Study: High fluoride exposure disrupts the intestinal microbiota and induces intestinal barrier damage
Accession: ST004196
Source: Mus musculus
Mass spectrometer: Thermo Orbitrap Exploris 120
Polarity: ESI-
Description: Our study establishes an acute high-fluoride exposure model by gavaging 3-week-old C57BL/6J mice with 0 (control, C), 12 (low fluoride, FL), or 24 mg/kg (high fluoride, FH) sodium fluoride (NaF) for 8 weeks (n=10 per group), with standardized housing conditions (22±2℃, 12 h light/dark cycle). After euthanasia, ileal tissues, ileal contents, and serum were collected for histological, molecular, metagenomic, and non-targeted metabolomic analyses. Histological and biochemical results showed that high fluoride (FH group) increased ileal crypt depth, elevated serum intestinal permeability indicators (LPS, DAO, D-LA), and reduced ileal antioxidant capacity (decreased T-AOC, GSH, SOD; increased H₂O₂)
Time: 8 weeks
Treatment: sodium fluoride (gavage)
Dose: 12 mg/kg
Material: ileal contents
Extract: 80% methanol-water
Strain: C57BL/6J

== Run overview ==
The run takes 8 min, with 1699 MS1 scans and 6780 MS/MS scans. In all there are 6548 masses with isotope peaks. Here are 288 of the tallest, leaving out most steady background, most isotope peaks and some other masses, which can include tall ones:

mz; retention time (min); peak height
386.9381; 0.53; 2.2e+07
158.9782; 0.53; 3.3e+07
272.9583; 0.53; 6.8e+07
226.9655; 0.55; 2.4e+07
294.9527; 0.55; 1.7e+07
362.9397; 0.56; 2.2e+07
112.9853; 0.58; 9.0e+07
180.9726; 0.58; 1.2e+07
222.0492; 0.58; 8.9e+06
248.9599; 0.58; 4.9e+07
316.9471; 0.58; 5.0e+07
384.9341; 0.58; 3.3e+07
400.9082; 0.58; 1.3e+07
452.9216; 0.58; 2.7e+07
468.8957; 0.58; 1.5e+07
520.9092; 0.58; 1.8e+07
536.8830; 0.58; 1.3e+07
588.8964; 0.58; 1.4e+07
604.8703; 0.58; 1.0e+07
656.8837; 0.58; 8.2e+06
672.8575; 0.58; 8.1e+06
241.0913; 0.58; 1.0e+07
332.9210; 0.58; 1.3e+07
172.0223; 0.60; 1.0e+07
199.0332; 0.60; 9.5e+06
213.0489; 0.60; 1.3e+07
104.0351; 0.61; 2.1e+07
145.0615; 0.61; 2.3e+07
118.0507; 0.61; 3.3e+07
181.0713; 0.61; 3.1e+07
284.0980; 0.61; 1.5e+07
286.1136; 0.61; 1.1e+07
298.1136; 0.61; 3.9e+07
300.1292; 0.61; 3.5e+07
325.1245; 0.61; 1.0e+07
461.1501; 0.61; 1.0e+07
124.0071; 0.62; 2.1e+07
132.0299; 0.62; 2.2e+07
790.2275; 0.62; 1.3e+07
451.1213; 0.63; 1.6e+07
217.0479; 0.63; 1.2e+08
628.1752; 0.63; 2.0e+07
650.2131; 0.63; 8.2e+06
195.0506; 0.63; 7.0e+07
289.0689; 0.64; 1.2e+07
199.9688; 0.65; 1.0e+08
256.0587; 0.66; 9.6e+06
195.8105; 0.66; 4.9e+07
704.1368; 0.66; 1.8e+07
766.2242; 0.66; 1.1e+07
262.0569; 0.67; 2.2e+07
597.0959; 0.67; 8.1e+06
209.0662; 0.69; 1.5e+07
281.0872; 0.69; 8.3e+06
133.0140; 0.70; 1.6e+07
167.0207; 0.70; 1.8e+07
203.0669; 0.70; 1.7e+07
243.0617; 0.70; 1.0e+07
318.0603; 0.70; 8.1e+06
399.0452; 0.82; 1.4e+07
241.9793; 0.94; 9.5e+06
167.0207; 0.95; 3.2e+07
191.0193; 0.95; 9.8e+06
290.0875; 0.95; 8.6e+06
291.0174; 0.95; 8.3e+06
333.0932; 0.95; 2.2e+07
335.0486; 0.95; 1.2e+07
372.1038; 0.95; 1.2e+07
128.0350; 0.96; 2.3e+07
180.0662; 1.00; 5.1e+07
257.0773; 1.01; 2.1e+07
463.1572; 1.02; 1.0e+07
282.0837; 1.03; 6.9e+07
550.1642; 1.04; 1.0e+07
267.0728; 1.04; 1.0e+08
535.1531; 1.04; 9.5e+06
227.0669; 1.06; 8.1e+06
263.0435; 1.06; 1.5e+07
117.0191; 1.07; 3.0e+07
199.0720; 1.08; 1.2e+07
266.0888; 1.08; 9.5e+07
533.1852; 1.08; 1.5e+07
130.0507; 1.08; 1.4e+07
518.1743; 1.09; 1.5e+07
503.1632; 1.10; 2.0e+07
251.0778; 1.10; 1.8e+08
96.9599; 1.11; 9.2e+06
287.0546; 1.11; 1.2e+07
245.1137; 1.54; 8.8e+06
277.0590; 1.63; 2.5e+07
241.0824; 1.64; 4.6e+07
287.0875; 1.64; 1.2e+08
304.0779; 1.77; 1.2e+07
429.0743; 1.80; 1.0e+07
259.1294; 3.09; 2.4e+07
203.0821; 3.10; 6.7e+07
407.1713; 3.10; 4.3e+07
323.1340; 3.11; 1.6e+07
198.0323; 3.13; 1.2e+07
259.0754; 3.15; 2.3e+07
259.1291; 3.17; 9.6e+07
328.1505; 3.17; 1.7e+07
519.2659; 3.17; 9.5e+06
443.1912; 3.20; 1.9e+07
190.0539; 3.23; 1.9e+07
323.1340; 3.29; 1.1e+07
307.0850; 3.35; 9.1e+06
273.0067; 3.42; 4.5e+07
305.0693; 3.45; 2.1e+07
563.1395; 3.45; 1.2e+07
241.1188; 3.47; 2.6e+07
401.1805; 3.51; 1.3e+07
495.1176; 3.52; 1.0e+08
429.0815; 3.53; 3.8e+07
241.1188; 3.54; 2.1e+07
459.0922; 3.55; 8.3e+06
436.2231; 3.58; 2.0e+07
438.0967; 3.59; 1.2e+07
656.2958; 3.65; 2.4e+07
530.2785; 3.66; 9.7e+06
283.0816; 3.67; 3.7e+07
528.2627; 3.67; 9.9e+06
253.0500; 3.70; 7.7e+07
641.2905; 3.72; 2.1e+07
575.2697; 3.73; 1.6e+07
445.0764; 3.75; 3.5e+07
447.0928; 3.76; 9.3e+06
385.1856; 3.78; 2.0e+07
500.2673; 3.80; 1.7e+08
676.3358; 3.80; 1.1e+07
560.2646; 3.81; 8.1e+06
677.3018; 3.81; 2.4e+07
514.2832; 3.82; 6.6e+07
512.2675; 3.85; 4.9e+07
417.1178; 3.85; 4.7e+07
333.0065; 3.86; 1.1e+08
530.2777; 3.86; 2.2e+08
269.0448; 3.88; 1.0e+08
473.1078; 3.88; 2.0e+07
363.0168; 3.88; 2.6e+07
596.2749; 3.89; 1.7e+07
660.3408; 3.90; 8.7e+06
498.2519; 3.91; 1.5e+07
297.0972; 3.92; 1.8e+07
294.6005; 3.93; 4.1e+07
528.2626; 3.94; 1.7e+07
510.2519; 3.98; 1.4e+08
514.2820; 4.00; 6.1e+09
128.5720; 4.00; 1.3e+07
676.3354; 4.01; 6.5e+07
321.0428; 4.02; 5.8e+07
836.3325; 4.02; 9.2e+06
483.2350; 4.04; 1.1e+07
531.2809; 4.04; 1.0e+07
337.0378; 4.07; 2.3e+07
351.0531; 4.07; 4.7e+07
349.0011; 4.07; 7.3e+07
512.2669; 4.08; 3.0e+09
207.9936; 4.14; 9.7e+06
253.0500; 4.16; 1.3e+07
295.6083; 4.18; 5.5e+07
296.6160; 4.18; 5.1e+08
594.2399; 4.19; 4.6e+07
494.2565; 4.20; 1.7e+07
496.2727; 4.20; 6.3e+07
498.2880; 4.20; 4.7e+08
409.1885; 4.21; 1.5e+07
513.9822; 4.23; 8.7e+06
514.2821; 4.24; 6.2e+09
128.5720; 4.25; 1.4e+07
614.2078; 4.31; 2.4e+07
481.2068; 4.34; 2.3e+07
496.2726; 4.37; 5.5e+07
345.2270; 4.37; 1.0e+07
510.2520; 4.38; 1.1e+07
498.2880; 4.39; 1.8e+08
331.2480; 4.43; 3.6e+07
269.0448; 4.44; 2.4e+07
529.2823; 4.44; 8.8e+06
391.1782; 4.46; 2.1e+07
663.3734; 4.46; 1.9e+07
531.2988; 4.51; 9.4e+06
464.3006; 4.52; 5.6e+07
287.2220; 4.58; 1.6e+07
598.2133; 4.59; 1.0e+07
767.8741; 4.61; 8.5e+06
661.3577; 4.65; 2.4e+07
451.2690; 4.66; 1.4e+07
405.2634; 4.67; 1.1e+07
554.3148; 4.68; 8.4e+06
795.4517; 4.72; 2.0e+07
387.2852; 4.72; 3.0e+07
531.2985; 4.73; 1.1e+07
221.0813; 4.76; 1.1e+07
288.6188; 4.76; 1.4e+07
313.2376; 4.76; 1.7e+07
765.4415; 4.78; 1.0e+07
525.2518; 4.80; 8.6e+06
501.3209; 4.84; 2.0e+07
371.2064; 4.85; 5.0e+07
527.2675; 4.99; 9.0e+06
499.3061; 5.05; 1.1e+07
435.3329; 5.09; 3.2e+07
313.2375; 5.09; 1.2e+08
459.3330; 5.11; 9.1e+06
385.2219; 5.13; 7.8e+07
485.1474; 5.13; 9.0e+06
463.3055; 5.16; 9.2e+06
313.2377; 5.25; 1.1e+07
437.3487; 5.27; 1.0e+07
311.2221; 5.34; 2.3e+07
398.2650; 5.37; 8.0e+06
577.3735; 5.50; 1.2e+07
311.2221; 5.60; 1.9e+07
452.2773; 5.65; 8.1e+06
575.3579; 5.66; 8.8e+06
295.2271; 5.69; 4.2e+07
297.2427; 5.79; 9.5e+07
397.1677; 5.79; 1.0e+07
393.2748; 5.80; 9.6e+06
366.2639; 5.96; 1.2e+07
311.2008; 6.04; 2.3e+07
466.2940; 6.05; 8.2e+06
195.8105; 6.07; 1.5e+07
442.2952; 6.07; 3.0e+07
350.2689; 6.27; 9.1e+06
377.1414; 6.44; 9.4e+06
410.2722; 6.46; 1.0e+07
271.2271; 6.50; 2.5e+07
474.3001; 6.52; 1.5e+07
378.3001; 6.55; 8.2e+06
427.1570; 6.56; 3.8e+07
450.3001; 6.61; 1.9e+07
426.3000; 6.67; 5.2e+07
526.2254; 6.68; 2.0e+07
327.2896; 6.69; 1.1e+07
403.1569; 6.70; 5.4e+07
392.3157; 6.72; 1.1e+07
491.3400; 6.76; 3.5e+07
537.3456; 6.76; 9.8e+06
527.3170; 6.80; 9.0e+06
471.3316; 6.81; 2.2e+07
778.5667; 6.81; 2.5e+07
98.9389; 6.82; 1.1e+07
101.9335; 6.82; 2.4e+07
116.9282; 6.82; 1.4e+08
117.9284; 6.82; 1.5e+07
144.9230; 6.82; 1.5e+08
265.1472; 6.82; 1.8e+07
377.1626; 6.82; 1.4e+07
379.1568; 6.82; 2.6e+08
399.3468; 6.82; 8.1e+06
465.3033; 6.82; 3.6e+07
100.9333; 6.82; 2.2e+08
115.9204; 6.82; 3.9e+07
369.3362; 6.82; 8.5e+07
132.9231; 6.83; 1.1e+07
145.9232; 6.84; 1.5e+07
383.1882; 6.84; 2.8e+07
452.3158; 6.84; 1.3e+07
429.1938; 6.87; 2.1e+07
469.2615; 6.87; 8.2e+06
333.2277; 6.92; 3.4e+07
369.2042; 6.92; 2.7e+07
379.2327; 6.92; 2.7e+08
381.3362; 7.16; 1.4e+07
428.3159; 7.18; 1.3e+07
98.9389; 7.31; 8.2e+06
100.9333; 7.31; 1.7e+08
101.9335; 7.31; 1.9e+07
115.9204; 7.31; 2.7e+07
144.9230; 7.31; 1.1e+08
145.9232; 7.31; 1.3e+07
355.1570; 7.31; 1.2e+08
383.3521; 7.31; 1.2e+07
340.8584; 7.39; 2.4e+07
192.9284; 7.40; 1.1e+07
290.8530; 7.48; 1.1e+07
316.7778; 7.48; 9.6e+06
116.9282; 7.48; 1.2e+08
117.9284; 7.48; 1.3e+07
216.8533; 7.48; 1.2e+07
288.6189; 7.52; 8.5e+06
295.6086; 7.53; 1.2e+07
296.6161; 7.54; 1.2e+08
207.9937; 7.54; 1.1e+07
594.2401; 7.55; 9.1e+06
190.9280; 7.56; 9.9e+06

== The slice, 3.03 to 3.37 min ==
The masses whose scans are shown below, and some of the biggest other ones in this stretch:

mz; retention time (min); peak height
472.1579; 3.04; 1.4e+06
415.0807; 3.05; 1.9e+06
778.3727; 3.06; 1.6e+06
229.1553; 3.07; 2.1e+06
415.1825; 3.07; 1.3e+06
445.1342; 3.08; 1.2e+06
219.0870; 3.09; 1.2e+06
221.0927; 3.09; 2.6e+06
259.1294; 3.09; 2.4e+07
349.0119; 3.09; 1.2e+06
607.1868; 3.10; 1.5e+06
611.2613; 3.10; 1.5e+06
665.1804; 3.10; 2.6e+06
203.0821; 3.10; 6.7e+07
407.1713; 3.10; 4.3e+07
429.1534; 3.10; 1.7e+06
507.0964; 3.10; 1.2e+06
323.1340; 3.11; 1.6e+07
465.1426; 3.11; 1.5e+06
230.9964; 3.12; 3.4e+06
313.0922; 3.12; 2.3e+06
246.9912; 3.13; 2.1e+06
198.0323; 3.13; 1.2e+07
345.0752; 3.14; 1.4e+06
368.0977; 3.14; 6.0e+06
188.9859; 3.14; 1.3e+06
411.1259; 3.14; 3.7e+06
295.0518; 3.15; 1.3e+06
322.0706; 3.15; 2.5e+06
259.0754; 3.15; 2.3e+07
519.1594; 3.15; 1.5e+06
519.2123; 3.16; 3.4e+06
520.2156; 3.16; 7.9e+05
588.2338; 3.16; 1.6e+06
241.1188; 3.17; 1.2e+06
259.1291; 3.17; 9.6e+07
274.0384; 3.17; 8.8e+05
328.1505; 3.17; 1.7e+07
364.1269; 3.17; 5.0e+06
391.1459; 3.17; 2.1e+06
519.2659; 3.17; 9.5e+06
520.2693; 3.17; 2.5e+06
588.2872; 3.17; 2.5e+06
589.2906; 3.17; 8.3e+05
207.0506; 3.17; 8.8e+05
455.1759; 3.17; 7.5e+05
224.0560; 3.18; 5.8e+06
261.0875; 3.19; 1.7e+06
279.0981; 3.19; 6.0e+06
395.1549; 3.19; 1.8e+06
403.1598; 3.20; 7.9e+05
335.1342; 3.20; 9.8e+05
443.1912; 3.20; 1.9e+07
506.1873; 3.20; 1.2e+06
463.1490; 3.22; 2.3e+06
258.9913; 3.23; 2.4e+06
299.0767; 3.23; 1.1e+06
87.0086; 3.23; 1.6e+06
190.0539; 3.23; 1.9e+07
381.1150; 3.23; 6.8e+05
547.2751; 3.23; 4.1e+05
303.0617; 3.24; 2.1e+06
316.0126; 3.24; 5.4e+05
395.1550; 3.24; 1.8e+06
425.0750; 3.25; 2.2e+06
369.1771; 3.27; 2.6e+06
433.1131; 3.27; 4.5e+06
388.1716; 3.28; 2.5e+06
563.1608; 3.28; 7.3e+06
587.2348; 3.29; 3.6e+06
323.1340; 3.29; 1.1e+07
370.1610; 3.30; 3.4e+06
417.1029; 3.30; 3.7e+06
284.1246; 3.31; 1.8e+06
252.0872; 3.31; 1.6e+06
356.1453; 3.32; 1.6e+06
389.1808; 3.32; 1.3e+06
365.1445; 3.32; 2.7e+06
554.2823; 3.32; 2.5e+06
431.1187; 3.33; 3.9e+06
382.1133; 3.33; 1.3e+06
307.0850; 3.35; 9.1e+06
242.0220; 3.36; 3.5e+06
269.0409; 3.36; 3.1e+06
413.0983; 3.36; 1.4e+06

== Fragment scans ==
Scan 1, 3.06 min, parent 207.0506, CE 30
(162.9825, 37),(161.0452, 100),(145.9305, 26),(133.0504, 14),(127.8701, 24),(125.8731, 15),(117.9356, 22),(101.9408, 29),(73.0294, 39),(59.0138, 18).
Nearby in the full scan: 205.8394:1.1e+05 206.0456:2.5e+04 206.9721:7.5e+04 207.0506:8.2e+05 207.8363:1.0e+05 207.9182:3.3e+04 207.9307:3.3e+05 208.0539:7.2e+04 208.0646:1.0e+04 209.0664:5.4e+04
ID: The ion is C7H11O7-. This scan alone may not settle the call.

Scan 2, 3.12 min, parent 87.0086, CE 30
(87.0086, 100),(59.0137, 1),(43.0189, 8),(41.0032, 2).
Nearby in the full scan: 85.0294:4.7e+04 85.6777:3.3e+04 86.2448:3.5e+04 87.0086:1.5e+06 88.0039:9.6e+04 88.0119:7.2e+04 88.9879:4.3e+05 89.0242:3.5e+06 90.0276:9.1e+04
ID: The ion is C3H3O3-. Estimated probability 1.00.

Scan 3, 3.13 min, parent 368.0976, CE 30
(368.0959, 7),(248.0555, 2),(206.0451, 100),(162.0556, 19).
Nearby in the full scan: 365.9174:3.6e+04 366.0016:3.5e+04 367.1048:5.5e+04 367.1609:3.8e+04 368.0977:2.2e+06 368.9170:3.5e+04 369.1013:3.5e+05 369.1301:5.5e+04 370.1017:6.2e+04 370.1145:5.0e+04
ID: Ion C16H18NO9-, likely [M-H]- of C16H19NO9; structure open. Estimated probability 1.00.

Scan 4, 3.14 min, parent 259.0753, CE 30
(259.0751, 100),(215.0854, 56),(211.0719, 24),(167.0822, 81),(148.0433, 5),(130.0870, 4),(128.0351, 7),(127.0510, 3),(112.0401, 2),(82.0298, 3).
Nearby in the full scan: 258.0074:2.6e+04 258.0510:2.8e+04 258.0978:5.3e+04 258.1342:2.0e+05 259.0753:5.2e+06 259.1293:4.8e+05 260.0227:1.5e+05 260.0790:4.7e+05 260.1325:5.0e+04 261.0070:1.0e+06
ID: The ion is C10H15N2O4S-. Estimated probability 1.00. Likely class: Carboxylic acids and derivatives.

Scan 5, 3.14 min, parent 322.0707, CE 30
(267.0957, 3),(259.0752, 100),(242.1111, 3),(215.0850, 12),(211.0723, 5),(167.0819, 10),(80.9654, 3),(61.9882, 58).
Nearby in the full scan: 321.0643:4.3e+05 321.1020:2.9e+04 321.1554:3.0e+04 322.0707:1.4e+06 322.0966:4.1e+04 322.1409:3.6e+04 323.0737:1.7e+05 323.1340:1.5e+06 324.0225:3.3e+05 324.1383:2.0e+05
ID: Appears at about the same time as scan 4, and the two masses fit one molecule, C10H16N2O4S, as [M-H]- there and [M+NO3]- here. That would make the ion C10H16N3O7S-.

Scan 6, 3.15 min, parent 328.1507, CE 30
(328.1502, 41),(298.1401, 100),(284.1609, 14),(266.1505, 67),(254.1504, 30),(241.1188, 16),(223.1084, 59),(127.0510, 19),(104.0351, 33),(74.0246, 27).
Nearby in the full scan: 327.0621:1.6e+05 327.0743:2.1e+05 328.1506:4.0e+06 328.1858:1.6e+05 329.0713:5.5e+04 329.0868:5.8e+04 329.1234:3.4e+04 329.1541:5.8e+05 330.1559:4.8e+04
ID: The ion is C14H22N3O6-. Estimated probability 1.00.

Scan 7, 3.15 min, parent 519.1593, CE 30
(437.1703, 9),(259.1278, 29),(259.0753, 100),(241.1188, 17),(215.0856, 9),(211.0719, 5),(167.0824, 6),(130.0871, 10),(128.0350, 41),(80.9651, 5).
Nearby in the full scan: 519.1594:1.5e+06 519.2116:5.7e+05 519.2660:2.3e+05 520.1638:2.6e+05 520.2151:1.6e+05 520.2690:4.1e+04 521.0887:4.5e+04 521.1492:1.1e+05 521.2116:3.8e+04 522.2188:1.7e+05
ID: Comes out with scan 4, and together they fit one molecule, C10H16N2O4S, as [M-H]- there and [2M-H]- here. The ion is then C20H31N4O8S2-.

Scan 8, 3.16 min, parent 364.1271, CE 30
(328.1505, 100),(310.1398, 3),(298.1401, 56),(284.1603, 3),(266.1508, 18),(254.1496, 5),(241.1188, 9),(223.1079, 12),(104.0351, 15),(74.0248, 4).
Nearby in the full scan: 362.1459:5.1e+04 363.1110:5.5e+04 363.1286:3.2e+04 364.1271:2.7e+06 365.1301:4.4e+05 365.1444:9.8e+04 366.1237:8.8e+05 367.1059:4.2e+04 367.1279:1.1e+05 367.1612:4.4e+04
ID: Elutes with scan 6, and the two masses fit one molecule, C14H23N3O6, as [M-H]- there and [M+Cl]- here. So this ion is probably C14H23ClN3O6-.
Ranked candidates for C14H23N3O6 [M+Cl]-:
CCC(C)C(NC(=O)C1CCC(=O)N1)C(=O)NC(CO)C(=O)O (in silico) 9%
CC(C)CC(NC(=O)C1CCC(=O)N1)C(=O)NC(CO)C(=O)O (in silico) 6%
other 85%

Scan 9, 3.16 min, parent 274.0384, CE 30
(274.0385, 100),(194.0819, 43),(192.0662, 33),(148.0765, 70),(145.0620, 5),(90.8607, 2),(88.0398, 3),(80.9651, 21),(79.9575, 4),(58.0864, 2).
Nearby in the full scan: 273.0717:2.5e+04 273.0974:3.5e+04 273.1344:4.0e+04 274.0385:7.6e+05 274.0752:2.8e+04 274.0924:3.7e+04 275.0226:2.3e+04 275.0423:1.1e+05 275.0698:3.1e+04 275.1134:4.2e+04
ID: The ion is C10H12NO6S-. Estimated probability 1.00.

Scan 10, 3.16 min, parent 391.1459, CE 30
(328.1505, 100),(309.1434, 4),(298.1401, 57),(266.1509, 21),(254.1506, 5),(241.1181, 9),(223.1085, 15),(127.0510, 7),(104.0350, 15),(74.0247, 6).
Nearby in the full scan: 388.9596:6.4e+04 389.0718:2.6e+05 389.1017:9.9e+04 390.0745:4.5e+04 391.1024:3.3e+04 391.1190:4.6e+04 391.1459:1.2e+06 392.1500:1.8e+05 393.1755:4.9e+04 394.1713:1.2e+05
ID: Appears at about the same time as scan 8, and together they fit one molecule, C14H23N3O6, as [M+Cl]- there and [M+NO3]- here. From this scan alone: Candidate ion formulas, none certain: C14H23N4O9-, score 0.71. If right, neutral C14H24N4O9, [M-H]-. Small ions: 127.0510 C5H7N2O2-, 104.0350 C3H6NO3-, 74.0247 C2H4NO2-.

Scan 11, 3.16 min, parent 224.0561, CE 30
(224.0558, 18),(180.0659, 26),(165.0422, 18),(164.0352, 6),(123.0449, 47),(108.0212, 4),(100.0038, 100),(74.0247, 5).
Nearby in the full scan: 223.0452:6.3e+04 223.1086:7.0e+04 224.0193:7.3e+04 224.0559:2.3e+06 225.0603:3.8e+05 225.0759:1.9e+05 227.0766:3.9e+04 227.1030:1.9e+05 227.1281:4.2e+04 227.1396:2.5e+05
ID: The ion is C10H10NO5-. Estimated probability 1.00. Likely class: Carboxylic acids and derivatives.

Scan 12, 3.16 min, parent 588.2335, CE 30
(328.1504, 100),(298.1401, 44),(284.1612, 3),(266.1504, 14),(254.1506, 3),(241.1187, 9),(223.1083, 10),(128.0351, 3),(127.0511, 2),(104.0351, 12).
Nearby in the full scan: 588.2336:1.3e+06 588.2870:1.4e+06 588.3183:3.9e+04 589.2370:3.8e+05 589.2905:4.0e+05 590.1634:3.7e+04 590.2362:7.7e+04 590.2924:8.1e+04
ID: Candidate ion formulas, none certain: C32H34N3O8-, score 0.75. If right, neutral C32H35N3O8, [M-H]-. Small ions: 104.0351 C3H6NO3-. The spectrum may be mixed.

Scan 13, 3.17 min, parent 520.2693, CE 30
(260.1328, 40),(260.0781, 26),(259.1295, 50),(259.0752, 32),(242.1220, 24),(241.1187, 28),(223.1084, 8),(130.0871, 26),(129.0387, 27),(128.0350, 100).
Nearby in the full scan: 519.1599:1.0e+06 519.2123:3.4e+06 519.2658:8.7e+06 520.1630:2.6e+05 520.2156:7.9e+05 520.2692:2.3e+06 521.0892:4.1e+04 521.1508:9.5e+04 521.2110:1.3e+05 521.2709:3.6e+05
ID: The ion is C22H39N4O10-. What was isolated is the M+1 isotope of that ion. Estimated probability 0.97.

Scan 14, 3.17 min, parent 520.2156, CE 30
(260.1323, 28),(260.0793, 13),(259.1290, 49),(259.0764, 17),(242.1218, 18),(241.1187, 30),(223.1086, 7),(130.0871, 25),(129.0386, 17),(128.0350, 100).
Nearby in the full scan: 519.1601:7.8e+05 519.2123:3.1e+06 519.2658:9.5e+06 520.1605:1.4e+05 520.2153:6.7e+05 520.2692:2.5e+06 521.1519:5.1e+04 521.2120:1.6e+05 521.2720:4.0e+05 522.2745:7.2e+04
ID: Small ions: 130.0871 C6H12NO2-, 128.0350 C5H6NO3-. The spectrum may be mixed.

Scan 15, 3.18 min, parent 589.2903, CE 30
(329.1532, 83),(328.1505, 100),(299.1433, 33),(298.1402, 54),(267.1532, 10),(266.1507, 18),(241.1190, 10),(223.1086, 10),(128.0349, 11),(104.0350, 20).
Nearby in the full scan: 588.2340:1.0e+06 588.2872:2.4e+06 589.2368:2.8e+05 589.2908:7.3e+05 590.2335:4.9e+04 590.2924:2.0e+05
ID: Small ions: 128.0349 C5H6NO3-, 104.0350 C3H6NO3-.

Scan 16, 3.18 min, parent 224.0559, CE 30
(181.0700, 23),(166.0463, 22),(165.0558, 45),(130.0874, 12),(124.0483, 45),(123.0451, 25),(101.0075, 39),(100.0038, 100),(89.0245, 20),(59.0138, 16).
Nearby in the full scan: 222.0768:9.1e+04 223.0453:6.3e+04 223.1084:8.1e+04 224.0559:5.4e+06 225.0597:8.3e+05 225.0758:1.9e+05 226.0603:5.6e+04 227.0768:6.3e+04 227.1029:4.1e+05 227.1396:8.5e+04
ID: Best ion formula, uncertain: C10H10NO5-. Estimated probability 0.65.

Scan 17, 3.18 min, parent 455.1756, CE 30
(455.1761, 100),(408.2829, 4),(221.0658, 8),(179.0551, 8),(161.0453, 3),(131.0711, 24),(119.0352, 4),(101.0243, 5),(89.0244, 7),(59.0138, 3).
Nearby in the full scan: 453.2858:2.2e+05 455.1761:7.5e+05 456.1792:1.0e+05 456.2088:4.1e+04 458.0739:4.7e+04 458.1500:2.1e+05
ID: Ion C18H31O13-, likely [M-H]- of C18H32O13; structure open. Estimated probability 0.93. Likely class: Fatty Acyls.

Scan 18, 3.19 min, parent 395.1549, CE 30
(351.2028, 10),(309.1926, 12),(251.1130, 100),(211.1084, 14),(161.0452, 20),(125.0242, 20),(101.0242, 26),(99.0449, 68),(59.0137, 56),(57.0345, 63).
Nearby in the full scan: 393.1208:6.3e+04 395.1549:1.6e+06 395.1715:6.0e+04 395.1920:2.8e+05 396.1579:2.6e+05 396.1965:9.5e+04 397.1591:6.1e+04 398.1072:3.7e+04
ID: The ion is C16H27O11-. Estimated probability 1.00.

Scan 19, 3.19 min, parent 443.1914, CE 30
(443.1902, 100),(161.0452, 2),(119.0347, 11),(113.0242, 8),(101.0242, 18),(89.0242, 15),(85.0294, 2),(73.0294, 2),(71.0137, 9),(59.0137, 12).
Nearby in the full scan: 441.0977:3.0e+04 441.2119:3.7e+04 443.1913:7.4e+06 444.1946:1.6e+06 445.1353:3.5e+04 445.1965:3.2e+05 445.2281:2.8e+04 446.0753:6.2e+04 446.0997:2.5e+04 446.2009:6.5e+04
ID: The ion is C21H31O10-. Estimated probability 1.00. Likely class: Prenol lipids.

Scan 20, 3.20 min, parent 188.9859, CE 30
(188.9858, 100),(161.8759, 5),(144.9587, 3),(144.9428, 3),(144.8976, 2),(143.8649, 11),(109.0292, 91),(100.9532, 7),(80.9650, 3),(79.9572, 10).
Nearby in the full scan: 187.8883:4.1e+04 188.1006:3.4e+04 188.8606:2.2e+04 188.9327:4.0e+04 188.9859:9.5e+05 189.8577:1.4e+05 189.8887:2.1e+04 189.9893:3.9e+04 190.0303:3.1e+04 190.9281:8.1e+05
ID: Ion C6H5O5S-, likely [M-H]- of C6H6O5S; structure open. Estimated probability 0.99.
Ranked candidates for C6H6O5S [M-H]-:
Pyrocatechol sulfate, O=S(=O)(O)Oc1ccccc1O 20%
Quinol sulfate, O=S(=O)(O)Oc1ccc(O)cc1 3%
other 77%

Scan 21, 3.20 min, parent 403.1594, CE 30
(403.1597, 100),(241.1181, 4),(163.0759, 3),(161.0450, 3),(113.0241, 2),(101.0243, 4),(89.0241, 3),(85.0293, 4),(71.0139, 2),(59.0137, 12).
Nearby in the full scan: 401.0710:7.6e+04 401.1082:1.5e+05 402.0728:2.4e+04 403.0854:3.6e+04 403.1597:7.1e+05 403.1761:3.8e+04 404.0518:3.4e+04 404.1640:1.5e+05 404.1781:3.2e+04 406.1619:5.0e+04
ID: The ion is C18H27O10-. Estimated probability 0.99.

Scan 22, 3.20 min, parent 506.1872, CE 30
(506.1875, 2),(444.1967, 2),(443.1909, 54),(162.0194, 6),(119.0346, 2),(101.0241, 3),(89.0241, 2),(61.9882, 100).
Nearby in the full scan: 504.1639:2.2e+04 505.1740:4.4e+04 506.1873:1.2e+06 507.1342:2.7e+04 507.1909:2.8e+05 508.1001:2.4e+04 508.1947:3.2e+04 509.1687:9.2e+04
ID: Level 4: C21H32NO13-.

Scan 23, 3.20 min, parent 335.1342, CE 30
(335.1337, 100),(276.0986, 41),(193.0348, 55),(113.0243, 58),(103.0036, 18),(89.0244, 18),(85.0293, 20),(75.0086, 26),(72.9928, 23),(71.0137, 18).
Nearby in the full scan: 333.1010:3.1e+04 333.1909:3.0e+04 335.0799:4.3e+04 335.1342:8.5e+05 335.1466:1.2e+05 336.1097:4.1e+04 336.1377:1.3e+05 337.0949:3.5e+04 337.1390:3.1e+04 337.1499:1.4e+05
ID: Ion C14H23O9-, likely [M-H]- of C14H24O9; structure open. Estimated probability 0.99.

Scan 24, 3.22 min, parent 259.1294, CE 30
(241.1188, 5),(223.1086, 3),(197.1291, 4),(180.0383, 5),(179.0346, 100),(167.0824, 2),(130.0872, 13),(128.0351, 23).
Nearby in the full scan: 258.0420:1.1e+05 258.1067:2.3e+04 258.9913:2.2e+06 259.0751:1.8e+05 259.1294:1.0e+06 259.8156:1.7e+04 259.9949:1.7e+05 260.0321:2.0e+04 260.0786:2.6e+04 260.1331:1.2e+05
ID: The ion is C11H19N2O5-. Some main peaks are unassigned, so the spectrum may be mixed. The spectrum may be mixed.

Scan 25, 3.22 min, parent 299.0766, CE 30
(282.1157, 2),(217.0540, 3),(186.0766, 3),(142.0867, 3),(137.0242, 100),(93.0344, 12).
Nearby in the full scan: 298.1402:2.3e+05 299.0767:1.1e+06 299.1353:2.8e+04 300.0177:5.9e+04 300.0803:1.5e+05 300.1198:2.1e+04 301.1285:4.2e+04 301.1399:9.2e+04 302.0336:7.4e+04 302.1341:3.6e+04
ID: Ion C13H15O8-, likely [M-H]- of C13H16O8; structure open. Estimated probability 0.97. Likely class: Organooxygen compounds.
Ranked candidates for C13H16O8 [M-H]-:
Benzoic acid + 1O, O-Hex, O=C(O)c1ccc(OC2OC(CO)C(O)C(O)C2O)cc1 15%
other 85%

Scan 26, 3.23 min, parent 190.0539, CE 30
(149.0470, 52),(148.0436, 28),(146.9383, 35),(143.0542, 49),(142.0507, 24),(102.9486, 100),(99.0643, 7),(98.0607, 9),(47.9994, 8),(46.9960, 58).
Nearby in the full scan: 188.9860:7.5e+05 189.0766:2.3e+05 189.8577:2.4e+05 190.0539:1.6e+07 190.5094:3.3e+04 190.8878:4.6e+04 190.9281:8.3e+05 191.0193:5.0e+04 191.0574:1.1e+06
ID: The ion is C7H12NO3S-. Some main peaks are unassigned, so the spectrum may be mixed.

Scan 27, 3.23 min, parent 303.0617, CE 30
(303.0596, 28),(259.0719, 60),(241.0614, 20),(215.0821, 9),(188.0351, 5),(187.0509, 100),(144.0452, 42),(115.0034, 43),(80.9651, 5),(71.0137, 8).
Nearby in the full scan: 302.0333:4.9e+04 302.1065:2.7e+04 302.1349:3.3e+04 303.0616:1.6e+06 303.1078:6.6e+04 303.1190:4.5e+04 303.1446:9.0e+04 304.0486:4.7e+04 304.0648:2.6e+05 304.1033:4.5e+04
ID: The ion is C14H11N2O6-. Estimated probability 1.00.

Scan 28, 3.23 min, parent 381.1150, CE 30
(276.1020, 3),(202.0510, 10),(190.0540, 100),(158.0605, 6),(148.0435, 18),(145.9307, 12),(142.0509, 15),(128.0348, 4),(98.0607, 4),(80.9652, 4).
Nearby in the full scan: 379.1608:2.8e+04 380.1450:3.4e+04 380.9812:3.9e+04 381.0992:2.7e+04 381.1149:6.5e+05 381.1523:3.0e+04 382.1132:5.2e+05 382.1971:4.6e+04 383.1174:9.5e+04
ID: The ion is C14H25N2O6S2-. Estimated probability 1.00. Likely class: Carboxylic acids and derivatives.

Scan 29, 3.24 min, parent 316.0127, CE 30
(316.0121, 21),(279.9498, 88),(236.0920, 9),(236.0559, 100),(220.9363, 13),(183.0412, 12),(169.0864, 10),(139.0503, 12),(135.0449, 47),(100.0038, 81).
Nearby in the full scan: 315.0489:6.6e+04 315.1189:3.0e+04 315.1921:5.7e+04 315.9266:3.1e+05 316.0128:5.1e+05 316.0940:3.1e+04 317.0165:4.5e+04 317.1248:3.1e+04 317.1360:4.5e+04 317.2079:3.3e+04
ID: Ion C11H10NO8S-, likely [M-H]- of C11H11NO8S; structure open. Estimated probability 0.99. Likely class: Carboxylic acids and derivatives.

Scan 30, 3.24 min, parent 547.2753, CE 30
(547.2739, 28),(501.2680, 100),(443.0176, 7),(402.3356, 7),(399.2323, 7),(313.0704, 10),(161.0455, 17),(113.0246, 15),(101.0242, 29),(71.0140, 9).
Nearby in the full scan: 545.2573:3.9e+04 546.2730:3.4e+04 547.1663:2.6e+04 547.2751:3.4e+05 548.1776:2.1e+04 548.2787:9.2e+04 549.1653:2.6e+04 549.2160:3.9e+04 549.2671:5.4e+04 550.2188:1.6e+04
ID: Best ion formula, uncertain: C26H43O12-. Estimated probability 0.80.

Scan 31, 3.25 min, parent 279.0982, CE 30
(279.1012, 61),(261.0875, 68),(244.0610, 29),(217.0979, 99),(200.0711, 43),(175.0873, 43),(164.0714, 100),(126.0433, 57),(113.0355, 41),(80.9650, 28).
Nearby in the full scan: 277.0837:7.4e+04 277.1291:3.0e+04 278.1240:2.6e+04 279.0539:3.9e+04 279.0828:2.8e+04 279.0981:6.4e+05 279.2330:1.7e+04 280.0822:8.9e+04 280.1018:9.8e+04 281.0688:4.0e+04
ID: [M-H]- of Asp-Phe (C13H16N2O5); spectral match. NC(CC(=O)O)C(O)=NC(Cc1ccccc1)C(=O)O. Compound class: Carboxylic acids and derivatives.

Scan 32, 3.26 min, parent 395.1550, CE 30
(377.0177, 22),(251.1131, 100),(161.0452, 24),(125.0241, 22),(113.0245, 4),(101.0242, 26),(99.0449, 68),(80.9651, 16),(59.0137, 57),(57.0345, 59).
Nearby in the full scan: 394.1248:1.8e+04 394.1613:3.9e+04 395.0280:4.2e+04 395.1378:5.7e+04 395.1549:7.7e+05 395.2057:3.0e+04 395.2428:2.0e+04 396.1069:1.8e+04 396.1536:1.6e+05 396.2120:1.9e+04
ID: The ion is C16H27O11-. Estimated probability 1.00.

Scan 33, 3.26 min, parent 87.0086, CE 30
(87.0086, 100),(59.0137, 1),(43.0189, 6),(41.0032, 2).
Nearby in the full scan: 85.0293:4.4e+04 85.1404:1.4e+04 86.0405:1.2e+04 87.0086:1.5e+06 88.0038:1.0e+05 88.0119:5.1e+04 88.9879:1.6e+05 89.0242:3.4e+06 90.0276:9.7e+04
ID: The ion is C3H3O3-. May be an in-source fragment. Estimated probability 1.00.

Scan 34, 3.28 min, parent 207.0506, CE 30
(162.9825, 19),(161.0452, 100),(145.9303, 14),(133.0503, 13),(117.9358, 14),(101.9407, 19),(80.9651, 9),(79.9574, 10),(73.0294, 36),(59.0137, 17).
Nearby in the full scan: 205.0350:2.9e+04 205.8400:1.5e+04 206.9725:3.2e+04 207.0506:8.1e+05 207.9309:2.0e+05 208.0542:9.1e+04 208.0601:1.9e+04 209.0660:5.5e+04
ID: The ion is C7H11O7-. Estimated probability 1.00.

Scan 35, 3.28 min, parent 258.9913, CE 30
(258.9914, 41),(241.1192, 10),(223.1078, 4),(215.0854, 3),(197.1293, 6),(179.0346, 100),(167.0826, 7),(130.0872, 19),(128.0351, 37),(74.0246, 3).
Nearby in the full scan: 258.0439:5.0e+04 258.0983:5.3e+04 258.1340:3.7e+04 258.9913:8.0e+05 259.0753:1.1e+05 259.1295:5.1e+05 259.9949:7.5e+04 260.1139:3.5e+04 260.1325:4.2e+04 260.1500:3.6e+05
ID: Ion C9H7O7S-, likely [M-H]- of C9H8O7S; structure open. Estimated probability 0.99.
Ranked candidates for C9H8O7S [M-H]-:
2-hydroxy-3-(4-sulfooxyphenyl)prop-2-enoic acid, O=C(O)C(O)=Cc1ccc(OS(=O)(=O)O)cc1 7%
caffeic acid 3-sulfate, O=C(O)C=Cc1ccc(O)c(OS(=O)(=O)O)c1 6%
Caffeic acid 4-O-sulfate, O=C(O)C=Cc1ccc(OS(=O)(=O)O)c(O)c1 5%
other 82%

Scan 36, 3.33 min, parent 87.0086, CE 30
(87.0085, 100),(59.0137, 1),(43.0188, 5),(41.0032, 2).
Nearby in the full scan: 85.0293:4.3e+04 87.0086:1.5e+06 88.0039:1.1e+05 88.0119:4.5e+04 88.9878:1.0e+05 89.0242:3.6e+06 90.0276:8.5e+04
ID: The ion is C3H3O3-. Estimated probability 1.00.

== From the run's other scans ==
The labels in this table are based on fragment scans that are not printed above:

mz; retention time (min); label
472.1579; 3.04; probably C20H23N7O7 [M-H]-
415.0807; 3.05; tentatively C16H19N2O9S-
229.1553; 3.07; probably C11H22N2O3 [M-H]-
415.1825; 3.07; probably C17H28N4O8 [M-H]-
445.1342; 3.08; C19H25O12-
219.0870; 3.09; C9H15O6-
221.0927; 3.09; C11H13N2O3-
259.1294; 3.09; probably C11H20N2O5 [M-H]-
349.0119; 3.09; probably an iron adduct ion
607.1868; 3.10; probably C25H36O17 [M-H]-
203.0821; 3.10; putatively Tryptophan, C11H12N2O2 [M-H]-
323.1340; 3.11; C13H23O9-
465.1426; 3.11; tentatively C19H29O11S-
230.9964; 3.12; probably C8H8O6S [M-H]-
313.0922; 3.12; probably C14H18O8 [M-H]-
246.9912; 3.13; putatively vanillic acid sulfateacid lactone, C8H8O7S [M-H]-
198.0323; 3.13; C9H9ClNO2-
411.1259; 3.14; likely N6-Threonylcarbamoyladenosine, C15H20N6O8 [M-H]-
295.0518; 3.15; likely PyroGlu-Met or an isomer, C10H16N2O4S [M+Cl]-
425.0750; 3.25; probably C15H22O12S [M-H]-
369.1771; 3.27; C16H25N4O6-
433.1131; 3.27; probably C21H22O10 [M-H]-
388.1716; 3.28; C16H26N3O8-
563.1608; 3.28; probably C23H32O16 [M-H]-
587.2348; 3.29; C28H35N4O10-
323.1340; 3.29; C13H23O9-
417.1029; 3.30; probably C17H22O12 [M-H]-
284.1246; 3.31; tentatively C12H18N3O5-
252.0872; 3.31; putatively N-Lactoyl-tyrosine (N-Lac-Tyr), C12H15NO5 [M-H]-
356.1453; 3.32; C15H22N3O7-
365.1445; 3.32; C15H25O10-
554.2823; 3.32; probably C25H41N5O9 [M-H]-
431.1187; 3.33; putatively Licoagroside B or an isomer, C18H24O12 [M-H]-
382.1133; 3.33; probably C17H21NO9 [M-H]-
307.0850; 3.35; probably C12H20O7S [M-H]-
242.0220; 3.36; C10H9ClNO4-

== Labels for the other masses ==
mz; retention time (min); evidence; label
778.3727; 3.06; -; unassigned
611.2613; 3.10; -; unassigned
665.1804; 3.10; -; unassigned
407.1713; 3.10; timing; probably [2M-H]- of the molecule that gives 203.0821 (putatively Tryptophan)
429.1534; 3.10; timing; probably [2M+Na-2H]- of the molecule that gives 203.0821 (putatively Tryptophan)
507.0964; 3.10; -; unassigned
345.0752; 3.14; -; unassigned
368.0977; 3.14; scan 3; probably C16H19NO9 [M-H]-
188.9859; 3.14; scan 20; probably C6H6O5S [M-H]-
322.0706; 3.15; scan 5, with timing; probably [M+NO3]- of the molecule that gives 295.0518 (likely PyroGlu-Met or an isomer)
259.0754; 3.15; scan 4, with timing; probably [M-H]- of the molecule that gives 295.0518 (likely PyroGlu-Met or an isomer)
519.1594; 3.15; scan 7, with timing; probably [2M-H]- of the molecule that gives 295.0518 (likely PyroGlu-Met or an isomer)
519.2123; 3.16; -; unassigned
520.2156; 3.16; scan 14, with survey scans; probably an isotope peak of 519.2123
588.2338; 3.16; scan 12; unassigned
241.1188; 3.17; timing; probably [M-H-H2O]- of the molecule that gives 259.1291 (C11H20N2O5)
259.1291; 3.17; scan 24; probably C11H19N2O5- (the spectrum may be mixed), which with 241.1188 and 519.2659 fits [M-H]- of C11H20N2O5
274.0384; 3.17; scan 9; C10H12NO6S-
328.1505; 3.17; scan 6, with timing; probably [M-H]- of the molecule that gives 364.1269 (C14H23N3O6)
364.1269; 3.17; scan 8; probably C14H23N3O6 [M+Cl]-
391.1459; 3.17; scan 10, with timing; probably [M+NO3]- of the molecule that gives 364.1269 (C14H23N3O6)
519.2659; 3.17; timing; probably [2M-H]- of the molecule that gives 259.1291 (C11H20N2O5)
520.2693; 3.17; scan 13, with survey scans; probably an isotope peak of 519.2659
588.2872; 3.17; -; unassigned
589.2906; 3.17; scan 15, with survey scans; probably an isotope peak of 588.2872
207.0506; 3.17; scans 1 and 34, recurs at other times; probably C7H11O7- (perhaps background, or a peak's tail)
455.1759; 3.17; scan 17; probably C18H32O13 [M-H]-
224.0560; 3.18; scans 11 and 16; C10H10NO5-
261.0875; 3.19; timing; probably [M-H-H2O]- of the molecule that gives 279.0981 (putatively Asp-Phe)
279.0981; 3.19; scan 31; putatively Asp-Phe, C13H16N2O5 [M-H]-
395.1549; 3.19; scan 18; C16H27O11-
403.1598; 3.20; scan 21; C18H27O10-
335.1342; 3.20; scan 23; probably C14H24O9 [M-H]-
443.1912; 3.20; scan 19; C21H31O10-
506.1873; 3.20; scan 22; C21H32NO13-
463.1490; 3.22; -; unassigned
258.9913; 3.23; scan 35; probably C9H8O7S [M-H]-
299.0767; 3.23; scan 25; probably C13H16O8 [M-H]-
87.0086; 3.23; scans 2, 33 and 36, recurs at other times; C3H3O3- (perhaps background, or a peak's tail)
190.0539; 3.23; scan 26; probably C7H12NO3S- (the spectrum may be mixed)
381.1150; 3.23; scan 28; C14H25N2O6S2-
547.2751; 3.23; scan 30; tentatively C26H43O12-
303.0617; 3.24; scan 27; C14H11N2O6-
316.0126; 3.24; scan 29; probably C11H11NO8S [M-H]-
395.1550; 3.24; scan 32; C16H27O11-
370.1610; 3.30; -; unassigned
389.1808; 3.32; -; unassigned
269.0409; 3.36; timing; probably [M+NO3]- of the molecule that gives 242.0220 (C10H9NO4)
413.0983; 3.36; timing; probably [2M-H]- of the molecule that gives 242.0220 (C10H9NO4)

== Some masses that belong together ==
- At 3.10 min, 3 masses probably come from one molecule, putatively Tryptophan (C11H12N2O2): 203.0821 [M-H]-, 407.1713 [2M-H]- and 429.1534 [2M+Na-2H]-.
- At 3.15 min, 4 masses probably come from one molecule, likely PyroGlu-Met or an isomer (C10H16N2O4S): 295.0518 [M+Cl]-, 259.0754 [M-H]-, 322.0706 [M+NO3]- and 519.1594 [2M-H]-.
- At 3.17 min, 3 masses probably come from one molecule, C14H23N3O6: 364.1269 [M+Cl]-, 328.1505 [M-H]- and 391.1459 [M+NO3]-.
- At 3.17 min, 3 masses probably come from one molecule, C11H20N2O5: 259.1291 [M-H]-, 241.1188 [M-H-H2O]- and 519.2659 [2M-H]-.
- At 3.19 min, 2 masses probably come from one molecule, putatively Asp-Phe (C13H16N2O5): 279.0981 [M-H]- and 261.0875 [M-H-H2O]-.
- At 3.36 min, 3 masses probably come from one molecule, C10H9NO4: 242.0220 [M+Cl]-, 269.0409 [M+NO3]- and 413.0983 [2M-H]-.